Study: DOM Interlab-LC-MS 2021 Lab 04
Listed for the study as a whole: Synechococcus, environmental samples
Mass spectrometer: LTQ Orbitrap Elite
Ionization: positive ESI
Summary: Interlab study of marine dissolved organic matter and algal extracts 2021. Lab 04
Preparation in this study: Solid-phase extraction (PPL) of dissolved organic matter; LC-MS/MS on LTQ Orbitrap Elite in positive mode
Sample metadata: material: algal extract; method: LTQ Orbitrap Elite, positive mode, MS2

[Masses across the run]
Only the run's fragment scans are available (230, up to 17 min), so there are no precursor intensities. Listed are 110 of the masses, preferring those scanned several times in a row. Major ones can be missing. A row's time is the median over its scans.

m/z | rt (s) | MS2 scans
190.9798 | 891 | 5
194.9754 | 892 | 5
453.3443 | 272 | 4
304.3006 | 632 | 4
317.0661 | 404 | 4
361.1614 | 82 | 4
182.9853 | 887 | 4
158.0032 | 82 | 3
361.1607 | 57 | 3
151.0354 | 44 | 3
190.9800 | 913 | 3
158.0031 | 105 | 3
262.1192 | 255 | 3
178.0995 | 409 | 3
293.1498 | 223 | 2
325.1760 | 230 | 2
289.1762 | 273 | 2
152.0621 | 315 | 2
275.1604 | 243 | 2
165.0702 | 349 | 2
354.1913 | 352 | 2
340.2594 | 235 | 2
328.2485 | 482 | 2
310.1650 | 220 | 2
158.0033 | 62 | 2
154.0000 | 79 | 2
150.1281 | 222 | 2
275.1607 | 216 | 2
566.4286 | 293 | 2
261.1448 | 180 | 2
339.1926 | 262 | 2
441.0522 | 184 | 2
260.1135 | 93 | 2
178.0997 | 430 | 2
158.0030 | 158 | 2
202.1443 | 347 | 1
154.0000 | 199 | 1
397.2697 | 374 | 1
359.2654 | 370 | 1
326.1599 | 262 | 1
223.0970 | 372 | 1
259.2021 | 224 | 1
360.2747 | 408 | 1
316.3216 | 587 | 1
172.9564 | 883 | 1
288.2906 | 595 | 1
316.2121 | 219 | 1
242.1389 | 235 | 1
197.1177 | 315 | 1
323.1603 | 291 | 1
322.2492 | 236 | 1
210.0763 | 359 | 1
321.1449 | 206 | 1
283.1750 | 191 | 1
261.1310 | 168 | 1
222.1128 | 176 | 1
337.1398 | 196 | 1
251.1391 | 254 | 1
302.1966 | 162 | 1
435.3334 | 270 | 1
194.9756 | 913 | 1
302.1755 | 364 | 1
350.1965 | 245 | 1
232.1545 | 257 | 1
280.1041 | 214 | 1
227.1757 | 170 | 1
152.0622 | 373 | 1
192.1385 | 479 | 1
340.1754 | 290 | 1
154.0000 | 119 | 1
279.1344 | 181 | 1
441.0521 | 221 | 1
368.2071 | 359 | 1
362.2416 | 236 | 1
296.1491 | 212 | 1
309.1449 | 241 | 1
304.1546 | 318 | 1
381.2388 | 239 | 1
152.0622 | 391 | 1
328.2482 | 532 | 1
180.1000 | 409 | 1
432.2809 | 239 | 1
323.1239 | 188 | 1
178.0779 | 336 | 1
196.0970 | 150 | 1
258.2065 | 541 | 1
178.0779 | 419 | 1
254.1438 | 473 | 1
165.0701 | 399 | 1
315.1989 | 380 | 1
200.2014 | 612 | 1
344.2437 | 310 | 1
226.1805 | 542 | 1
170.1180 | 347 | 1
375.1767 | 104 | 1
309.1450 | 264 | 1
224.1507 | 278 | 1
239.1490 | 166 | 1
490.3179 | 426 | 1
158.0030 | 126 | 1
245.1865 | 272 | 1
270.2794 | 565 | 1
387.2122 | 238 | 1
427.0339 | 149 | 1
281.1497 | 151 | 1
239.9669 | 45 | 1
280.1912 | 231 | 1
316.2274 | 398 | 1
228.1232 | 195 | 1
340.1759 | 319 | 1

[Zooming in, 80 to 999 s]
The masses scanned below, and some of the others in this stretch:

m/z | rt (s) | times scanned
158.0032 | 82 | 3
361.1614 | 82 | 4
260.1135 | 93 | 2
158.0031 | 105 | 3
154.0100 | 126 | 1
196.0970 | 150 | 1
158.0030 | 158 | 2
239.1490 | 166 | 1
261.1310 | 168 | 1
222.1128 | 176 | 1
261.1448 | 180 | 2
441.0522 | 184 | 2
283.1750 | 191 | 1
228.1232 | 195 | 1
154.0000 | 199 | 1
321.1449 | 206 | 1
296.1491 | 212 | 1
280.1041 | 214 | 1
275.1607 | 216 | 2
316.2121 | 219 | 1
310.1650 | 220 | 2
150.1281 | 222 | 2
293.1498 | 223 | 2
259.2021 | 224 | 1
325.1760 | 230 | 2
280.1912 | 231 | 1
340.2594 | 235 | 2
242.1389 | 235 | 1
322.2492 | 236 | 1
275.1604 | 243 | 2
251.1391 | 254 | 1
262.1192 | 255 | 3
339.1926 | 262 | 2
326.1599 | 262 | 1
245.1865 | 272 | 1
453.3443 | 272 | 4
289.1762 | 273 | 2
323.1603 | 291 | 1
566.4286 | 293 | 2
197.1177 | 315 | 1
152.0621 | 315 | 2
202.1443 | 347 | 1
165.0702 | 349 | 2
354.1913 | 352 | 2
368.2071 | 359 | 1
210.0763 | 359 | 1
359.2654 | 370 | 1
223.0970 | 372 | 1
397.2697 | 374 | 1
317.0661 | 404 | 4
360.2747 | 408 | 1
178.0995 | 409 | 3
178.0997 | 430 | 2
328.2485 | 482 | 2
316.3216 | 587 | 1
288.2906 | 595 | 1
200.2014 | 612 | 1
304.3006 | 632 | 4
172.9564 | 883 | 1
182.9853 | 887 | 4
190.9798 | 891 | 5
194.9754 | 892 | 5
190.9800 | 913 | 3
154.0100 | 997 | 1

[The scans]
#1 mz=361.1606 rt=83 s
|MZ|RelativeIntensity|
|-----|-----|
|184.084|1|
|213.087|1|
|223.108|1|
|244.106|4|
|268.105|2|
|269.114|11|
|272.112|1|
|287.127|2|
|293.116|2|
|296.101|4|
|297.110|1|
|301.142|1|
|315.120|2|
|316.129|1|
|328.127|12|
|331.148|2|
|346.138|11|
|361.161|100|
Likely formula C15H24N2O8 ([M+H]+, ion C15H25N2O8+). Class: Carboxylic acids and derivatives.
Annotated peaks:
361.161 precursor
346.138 C14H22N2O8+•
328.127 C14H20N2O7+•
315.120 C13H19N2O7+ (C2H6O lost)
297.110 C13H17N2O6+
296.101 C13H16N2O6+•
269.114 C12H17N2O5+ (C3H8O3 lost)
268.105 C12H16N2O5+•
244.106 C10H16N2O5+•
223.108 C11H15N2O3+
213.087 C9H13N2O4+

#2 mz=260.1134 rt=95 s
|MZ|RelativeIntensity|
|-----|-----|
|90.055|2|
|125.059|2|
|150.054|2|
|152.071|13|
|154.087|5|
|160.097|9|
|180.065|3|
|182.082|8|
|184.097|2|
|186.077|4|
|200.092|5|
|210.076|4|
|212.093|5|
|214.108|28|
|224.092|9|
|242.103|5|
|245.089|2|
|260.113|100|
Likely formula C11H17NO6 ([M+H]+, ion C11H18NO6+). Class: Carboxylic acids and derivatives.
Annotated peaks:
260.113 precursor
242.103 C11H16NO5+ (H2O lost)
224.092 C11H14NO4+ (2 H2O lost)
214.108 C10H16NO4+ (CH2O2 lost)
212.093 C10H14NO4+ (CH4O2 lost)
210.076 C10H12NO4+
200.092 C9H14NO4+ (C2H4O2 lost)
186.077 C8H12NO4+ (C3H6O2 lost)
184.097 C9H14NO3+ (C2H4O3 lost)
182.082 C9H12NO3+ (C2H6O3 lost)
160.097 C7H14NO3+
154.087 C8H12NO2+
152.071 C8H10NO2+
125.059 C7H9O2+
90.055 C3H8NO2+

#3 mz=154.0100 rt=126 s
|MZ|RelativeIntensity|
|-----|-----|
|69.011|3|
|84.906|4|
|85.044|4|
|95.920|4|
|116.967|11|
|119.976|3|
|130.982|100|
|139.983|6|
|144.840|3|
Reads as inorganic or metal-containing ion.

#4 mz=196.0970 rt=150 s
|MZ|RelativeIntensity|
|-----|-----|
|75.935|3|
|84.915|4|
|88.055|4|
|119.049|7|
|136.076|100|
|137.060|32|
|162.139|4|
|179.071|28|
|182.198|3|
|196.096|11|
Tentatively Tyrosine methyl ester, COC(=O)C(N)Cc1ccc(O)cc1 (C10H13NO3, [M+H]+). Class: Carboxylic acids and derivatives.
Annotated peaks:
196.096 precursor
179.071 C10H11O3+ (NH3 lost)
137.060 C8H9O2+ (C2H5NO lost)
136.076 C8H10NO+ (C2H4O2 lost)
119.049 C8H7O+ (C2H7NO2 lost)
Chance of each structure for C10H13NO3 [M+H]+:
Tyrosine methyl ester, COC(=O)C(N)Cc1ccc(O)cc1, p=56%
methyl 2-amino-3-(2-hydroxyphenyl)propanoate, COC(=O)C(N)Cc1ccccc1O, p=3%
something else, p=41%

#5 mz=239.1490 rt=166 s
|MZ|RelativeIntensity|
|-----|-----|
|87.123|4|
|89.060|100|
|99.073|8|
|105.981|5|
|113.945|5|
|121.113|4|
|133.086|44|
Likely pentaethylene glycol, OCCOCCOCCOCCOCCO (C10H22O6, [M+H]+).
Annotated peaks:
133.086 C6H13O3+ from *CCOCCOCCO
89.060 C4H9O2+ from *CCOCCO
Chance of each structure for C10H22O6 [M+H]+:
pentaethylene glycol, OCCOCCOCCOCCOCCO, p=71%
something else, p=29%

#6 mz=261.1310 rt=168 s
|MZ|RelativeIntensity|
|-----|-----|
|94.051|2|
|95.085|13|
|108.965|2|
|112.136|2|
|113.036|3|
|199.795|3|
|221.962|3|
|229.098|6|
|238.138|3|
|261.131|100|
Appears at about the same time as scan 5, and together they fit one molecule, C10H22O6, as [M+H]+ there and [M+Na]+ here. That would make the ion C10H22NaO6+.

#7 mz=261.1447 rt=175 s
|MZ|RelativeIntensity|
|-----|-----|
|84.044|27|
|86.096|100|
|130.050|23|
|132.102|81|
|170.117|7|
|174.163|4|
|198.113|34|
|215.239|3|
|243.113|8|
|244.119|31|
[M+H]+ of gamma-Glutamylleucine (C11H20N2O5); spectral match. CC(C)CC(NC(=O)CCC(N)C(=O)O)C(=O)O Isomers are not excluded. Compound class: Organic acids and derivatives / Carboxylic acids and derivatives.
Annotated peaks:
244.119 C11H18NO5+ (NH3 lost)
198.113 C10H16NO3+ (CH5NO2 lost)
170.117 C9H16NO2+ (C2H5NO3 lost)
132.102 C6H14NO2+
130.050 C5H8NO3+
86.096 C5H12N+
84.044 C4H6NO+

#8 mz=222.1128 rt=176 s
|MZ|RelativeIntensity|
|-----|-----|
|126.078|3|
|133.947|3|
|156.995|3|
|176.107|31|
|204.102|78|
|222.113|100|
Likely formula C12H15NO3 ([M+H]+, ion C12H16NO3+).
Annotated peaks:
222.113 precursor
204.102 C12H14NO2+ (H2O lost)
176.107 C11H14NO+ (CH2O2 lost)

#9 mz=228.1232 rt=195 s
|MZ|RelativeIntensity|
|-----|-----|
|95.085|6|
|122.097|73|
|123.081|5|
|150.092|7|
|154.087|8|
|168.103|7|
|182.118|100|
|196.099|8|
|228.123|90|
Likely formula C11H17NO4 ([M+H]+, ion C11H18NO4+). Class: Carboxylic acids and derivatives.
Annotated peaks:
228.123 precursor
182.118 C10H16NO2+ (CH2O2 lost)
168.103 C9H14NO2+ (C2H4O2 lost)
154.087 C8H12NO2+ (C3H6O2 lost)
150.092 C9H12NO+ (C2H6O3 lost)
123.081 C8H11O+
122.097 C8H12N+
95.085 C7H11+
Chance of each structure for C11H17NO4 [M+H]+:
C=C(C)C1CNC(C(=O)O)C1CC(=O)OC (in silico), p=15%
something else, p=85%

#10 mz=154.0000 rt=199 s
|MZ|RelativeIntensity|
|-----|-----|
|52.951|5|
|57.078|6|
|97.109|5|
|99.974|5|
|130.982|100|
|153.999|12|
Reads as inorganic or metal-containing ion.

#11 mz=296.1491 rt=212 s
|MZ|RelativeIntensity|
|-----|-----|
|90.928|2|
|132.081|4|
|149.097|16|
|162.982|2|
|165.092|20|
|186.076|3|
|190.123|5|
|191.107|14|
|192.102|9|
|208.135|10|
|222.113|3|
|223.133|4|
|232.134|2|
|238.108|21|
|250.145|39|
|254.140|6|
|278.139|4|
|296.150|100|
Likely formula C15H21NO5 ([M+H]+, ion C15H22NO5+).
Annotated peaks:
296.150 precursor
278.139 C15H20NO4+ (H2O lost)
254.140 C13H20NO4+ (C2H2O lost)
250.145 C14H20NO3+ (CH2O2 lost)
238.108 C12H16NO4+ (C3H6O lost)
232.134 C14H18NO2+ (CH2O2 + H2O lost)
223.133 C13H19O3+ (C2H3NO2 lost)
222.113 C12H16NO3+ (C3H6O2 lost)
208.135 C12H18NO2+ (C3H4O3 lost)
192.102 C11H14NO2+
191.107 C12H15O2+
190.123 C12H16NO+
186.076 C8H12NO4+
165.092 C10H13O2+
149.097 C10H13O+
132.081 C9H10N+

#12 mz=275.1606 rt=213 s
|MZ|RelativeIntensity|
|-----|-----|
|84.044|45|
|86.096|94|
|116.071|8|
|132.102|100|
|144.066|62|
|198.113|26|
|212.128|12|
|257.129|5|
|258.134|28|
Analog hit: gamma-Glutamylleucine | CC(C)CC(NC(=O)CCC(N)C(=O)O)C(=O)O | [M+H]+ | delta +14.0157 | +CH2. Ion C12H23N2O5+, neutral C12H22N2O5. Reads as one more CH2 (methylated form or homolog).
Annotated peaks:
258.134 C12H20NO5+ (NH3 lost)
212.128 C11H18NO3+ (CH5NO2 lost)
198.113 C10H16NO3+ (C2H7NO2 lost)
144.066 C6H10NO3+
132.102 C6H14NO2+
116.071 C5H10NO2+
86.096 C5H12N+
84.044 C4H6NO+

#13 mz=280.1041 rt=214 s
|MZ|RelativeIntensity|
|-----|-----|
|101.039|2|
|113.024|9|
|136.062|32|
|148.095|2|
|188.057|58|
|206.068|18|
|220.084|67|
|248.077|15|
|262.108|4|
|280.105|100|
Likely formula C11H13N5O4 ([M+H]+, ion C11H14N5O4+). Class: Carboxylic acids and derivatives.
Annotated peaks:
280.105 precursor
248.077 C10H10N5O3+ (CH4O lost)
220.084 C9H10N5O2+ (C2H4O2 lost)
206.068 C8H8N5O2+ (C3H6O2 lost)
188.057 C8H6N5O+ (C3H8O3 lost)
136.062 C5H6N5+
113.024 C5H5O3+
Chance of each structure for C11H13N5O4 [M+H]+:
COC(=O)CC(Nc1ncnc2nc[nH]c12)C(=O)OC (in silico), p=17%
something else, p=83%

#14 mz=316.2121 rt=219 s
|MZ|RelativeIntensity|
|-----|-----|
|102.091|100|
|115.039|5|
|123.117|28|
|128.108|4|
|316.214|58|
Likely formula C16H29NO5 ([M+H]+, ion C16H30NO5+). Class: Fatty Acyls.
Annotated peaks:
316.214 precursor
123.117 C9H15+
115.039 C5H7O3+
102.091 C5H12NO+
Chance of each structure for C16H29NO5 [M+H]+:
COC(=O)CCC(=O)OCCN1C(C)(C)CC(O)CC1(C)C, p=11%
CC1(C)CC(OC(=O)CCCC(=O)O)CC(C)(C)N1CCO (in silico), p=3%
COC(=O)CCC(=O)OC1CC(C)(C)N(CCO)C(C)(C)C1 (in silico), p=3%
something else, p=83%

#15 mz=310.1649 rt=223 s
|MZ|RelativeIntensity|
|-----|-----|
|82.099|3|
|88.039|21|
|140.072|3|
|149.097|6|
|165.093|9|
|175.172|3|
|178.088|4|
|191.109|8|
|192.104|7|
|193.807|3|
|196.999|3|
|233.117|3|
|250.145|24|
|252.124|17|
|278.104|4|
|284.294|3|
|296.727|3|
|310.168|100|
Formula candidates: C16H24NO5+, score 0.33. Mass differences fit C2H4O2 to 250.145. Fragments with one fitting formula: 149.097 C10H13O+, 88.039 C3H6NO2+.

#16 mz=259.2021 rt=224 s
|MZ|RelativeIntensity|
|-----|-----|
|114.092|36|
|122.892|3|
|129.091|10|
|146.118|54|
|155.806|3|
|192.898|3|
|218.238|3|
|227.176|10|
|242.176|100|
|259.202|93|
Likely formula C13H26N2O3 ([M+H]+, ion C13H27N2O3+). Class: Fatty Acyls.
Annotated peaks:
259.202 precursor
242.176 C13H24NO3+ (NH3 lost)
227.176 C12H23N2O2+ (CH4O lost)
146.118 C7H16NO2+
129.091 C7H13O2+
114.092 C6H12NO+
Chance of each structure for C13H26N2O3 [M+H]+:
methyl 6-(6-aminohexanoylamino)hexanoate, COC(=O)CCCCCNC(=O)CCCCCN (in silico), p=21%
something else, p=79%

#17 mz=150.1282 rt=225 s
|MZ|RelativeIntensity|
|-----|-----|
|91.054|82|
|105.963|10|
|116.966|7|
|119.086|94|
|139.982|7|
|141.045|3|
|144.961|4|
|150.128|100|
Composition C10H16N+; not identified further. Class: Benzene and substituted derivatives.
Annotated peaks:
150.128 precursor
119.086 C9H11+ (CH5N lost)
91.054 C7H7+ (C3H9N lost)

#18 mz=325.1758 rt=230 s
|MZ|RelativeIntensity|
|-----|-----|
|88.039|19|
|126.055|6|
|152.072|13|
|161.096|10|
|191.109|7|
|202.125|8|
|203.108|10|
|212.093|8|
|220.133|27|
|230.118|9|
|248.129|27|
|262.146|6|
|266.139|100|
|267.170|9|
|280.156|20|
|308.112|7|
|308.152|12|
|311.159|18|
Ion formula probably C16H25N2O5+.
Annotated peaks:
308.152 C16H22NO5+ (NH3 lost)
280.156 C15H22NO4+ (CH3NO lost)
266.139 C14H20NO4+ (C2H5NO lost)
262.146 C15H20NO3+ (CH5NO2 lost)
248.129 C14H18NO3+ (C2H7NO2 lost)
230.118 C14H16NO2+
220.133 C13H18NO2+
212.093 C10H14NO4+
203.108 C13H15O2+
161.096 C11H13O+
152.072 C8H10NO2+
126.055 C6H8NO2+
88.039 C3H6NO2+

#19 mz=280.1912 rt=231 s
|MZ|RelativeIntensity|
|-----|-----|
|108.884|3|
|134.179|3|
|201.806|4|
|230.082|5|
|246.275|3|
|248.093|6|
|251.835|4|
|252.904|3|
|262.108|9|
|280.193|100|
Ion formula probably C16H26NO3+.

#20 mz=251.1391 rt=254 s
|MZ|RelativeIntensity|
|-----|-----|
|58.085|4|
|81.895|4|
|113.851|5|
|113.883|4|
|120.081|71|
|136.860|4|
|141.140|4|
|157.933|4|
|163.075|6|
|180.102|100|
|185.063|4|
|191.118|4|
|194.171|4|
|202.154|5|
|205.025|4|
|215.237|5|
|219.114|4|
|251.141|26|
Tentatively COC(=O)C(Cc1ccccc1)NC(=O)C(C)N or a related isomer (C13H18N2O3, [M+H]+). Class: Carboxylic acids and derivatives.
Annotated peaks:
251.141 precursor
219.114 C12H15N2O2+ (CH4O lost)
191.118 C11H15N2O+ (C2H4O2 lost)
180.102 C10H14NO2+ (C3H5NO lost)
163.075 C10H11O2+ (C3H8N2O lost)
120.081 C8H10N+

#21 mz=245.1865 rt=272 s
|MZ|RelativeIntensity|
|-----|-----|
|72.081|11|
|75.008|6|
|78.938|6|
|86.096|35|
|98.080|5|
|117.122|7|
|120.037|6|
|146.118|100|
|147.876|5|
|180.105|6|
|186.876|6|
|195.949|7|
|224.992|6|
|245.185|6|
Likely formula C12H24N2O3 ([M+H]+, ion C12H25N2O3+). Class: Carboxylic acids and derivatives.
Annotated peaks:
245.185 precursor
146.118 C7H16NO2+ (C5H9NO lost)
86.096 C5H12N+
75.008 C2H3O3+
72.081 C4H10N+
Chance of each structure for C12H24N2O3 [M+H]+:
H-Leu-Ile-OH, CCC(C)C(NC(=O)C(N)CC(C)C)C(=O)O, p=10%
something else, p=90%

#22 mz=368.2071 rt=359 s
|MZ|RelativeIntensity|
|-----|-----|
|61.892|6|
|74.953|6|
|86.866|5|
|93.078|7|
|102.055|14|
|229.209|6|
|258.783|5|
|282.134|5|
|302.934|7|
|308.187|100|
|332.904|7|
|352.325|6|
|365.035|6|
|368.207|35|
Ion formula probably C19H30NO6+.
Annotated peaks:
368.207 precursor
308.187 C17H26NO4+ (C2H4O2 lost)
282.134 C14H20NO5+ (C5H10O lost)
102.055 C4H8NO2+
Chance of each structure for C19H29NO6 [M+H]+:
CC(=O)OC(C)c1ccc2c(c1)OCCOCCN(C)CCOCCO2 (in silico), p=7%
COCC(=O)N1CCCCc2ccccc2OCC(O)C(O)C(OC)C1, p=5%
something else, p=88%

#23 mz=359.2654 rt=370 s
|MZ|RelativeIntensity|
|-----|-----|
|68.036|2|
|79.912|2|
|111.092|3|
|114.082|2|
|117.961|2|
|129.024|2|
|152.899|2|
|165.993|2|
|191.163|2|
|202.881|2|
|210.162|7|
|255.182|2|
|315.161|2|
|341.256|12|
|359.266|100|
Formula candidates: C17H35N4O4+, score 0.69. If right, neutral C17H34N4O4, [M+H]+. If C17H35N4O4+: fragment formulas: 341.256 C17H33N4O3+, 255.182 C12H23N4O2+, 111.092 C6H11N2+. Mass differences fit H2O to 341.256.

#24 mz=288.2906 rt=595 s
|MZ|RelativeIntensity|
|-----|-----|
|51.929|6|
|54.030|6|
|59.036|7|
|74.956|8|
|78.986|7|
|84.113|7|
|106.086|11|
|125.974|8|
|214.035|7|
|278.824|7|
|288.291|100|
Composition C17H38NO2+; not identified further.

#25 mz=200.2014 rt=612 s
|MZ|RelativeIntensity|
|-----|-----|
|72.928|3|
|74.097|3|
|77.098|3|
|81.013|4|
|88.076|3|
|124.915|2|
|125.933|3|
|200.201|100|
Ion formula probably C12H26NO+.

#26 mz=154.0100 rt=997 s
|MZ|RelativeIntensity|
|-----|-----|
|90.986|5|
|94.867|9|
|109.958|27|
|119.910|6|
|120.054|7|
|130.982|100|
Reads as inorganic or metal-containing ion.

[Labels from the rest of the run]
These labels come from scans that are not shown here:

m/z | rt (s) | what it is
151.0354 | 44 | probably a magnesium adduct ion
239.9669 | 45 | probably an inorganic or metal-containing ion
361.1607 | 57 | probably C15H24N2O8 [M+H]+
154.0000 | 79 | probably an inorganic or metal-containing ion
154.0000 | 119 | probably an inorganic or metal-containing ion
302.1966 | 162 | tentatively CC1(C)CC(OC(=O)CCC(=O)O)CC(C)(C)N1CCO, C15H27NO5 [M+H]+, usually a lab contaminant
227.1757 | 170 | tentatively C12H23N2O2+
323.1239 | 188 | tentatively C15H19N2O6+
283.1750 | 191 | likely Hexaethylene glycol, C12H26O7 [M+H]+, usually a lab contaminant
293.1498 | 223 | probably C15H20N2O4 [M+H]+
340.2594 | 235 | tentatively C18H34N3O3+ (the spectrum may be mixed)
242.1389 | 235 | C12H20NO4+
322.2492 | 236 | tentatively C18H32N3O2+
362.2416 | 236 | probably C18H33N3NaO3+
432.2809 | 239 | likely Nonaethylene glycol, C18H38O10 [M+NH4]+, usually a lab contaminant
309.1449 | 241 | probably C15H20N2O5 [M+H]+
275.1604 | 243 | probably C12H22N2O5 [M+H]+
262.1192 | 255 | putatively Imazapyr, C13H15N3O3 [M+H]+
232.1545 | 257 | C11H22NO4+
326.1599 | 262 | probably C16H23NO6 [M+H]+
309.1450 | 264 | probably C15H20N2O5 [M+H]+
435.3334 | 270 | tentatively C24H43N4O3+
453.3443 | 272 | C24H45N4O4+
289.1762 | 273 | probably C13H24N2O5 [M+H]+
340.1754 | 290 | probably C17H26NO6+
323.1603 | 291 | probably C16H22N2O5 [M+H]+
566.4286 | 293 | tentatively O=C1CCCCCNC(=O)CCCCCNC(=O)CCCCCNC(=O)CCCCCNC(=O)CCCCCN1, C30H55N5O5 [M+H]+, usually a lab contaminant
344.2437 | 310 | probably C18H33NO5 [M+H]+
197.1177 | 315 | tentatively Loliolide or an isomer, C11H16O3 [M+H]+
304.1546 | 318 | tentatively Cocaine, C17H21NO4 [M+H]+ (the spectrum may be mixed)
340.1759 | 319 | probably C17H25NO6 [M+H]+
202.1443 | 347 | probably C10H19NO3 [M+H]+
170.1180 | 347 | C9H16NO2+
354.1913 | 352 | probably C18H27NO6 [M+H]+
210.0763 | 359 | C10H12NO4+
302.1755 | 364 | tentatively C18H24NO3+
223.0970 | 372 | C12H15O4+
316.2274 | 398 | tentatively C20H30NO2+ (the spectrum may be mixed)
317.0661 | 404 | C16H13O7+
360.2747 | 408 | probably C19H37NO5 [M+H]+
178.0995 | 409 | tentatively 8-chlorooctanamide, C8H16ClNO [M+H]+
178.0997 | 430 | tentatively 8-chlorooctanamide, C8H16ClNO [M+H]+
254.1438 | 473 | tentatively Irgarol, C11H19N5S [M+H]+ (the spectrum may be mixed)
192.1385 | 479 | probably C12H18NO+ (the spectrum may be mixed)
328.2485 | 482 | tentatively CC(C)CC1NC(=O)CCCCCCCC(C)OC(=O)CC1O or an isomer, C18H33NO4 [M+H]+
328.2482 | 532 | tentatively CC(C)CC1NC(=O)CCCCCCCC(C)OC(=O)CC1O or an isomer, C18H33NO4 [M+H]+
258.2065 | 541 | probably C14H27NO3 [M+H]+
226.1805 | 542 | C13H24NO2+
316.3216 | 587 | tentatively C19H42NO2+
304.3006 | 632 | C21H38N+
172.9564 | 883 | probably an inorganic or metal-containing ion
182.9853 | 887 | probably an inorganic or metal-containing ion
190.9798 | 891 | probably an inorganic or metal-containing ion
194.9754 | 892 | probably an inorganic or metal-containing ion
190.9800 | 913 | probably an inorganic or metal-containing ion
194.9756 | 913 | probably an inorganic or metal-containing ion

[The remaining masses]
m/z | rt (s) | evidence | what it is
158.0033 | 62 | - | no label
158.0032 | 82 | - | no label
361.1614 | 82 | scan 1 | probably C15H24N2O8 [M+H]+
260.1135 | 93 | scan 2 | probably C11H17NO6 [M+H]+
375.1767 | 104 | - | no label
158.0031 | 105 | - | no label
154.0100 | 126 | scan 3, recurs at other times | probably an inorganic or metal-containing ion (perhaps background, or a peak's tail)
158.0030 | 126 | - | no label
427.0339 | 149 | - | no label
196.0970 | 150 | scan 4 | tentatively Tyrosine methyl ester, C10H13NO3 [M+H]+
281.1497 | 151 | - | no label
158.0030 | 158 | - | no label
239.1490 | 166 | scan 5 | likely pentaethylene glycol, C10H22O6 [M+H]+, usually a lab contaminant
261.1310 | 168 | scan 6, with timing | probably [M+Na]+ of the molecule that gives 239.1490 (likely pentaethylene glycol), usually a lab contaminant
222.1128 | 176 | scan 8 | probably C12H15NO3 [M+H]+
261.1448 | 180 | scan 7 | putatively gamma-Glutamylleucine or an isomer, C11H20N2O5 [M+H]+
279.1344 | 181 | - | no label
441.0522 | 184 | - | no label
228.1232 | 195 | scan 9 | probably C11H17NO4 [M+H]+
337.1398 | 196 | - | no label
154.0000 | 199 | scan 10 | probably an inorganic or metal-containing ion
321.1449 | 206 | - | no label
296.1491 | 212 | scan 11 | probably C15H21NO5 [M+H]+
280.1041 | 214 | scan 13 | probably C11H13N5O4 [M+H]+
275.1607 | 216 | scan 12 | probably C12H22N2O5 [M+H]+
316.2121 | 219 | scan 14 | probably C16H29NO5 [M+H]+
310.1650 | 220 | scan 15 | no label
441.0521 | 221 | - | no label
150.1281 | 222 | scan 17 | C10H16N+
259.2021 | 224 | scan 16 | probably C13H26N2O3 [M+H]+
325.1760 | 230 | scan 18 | tentatively C16H25N2O5+
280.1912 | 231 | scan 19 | tentatively C16H26NO3+
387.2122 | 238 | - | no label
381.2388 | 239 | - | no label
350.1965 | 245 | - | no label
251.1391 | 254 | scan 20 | tentatively COC(=O)C(Cc1ccccc1)NC(=O)C(C)N or an isomer, C13H18N2O3 [M+H]+
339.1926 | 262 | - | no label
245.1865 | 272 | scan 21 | probably C12H24N2O3 [M+H]+
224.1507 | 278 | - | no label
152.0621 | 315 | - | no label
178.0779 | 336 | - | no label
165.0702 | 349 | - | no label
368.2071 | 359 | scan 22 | tentatively C19H30NO6+
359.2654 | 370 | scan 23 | no label
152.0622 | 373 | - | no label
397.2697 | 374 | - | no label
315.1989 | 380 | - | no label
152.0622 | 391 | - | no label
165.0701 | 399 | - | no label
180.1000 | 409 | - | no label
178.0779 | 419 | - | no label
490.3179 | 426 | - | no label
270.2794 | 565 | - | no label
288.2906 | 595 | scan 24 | probably C17H38NO2+
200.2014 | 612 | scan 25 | tentatively C12H26NO+
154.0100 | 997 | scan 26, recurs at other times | probably an inorganic or metal-containing ion (perhaps background, or a peak's tail)

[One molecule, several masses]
- At 166 s, 2 masses probably come from one molecule, likely pentaethylene glycol (C10H22O6), usually a lab contaminant: 239.1490 [M+H]+ and 261.1310 [M+Na]+.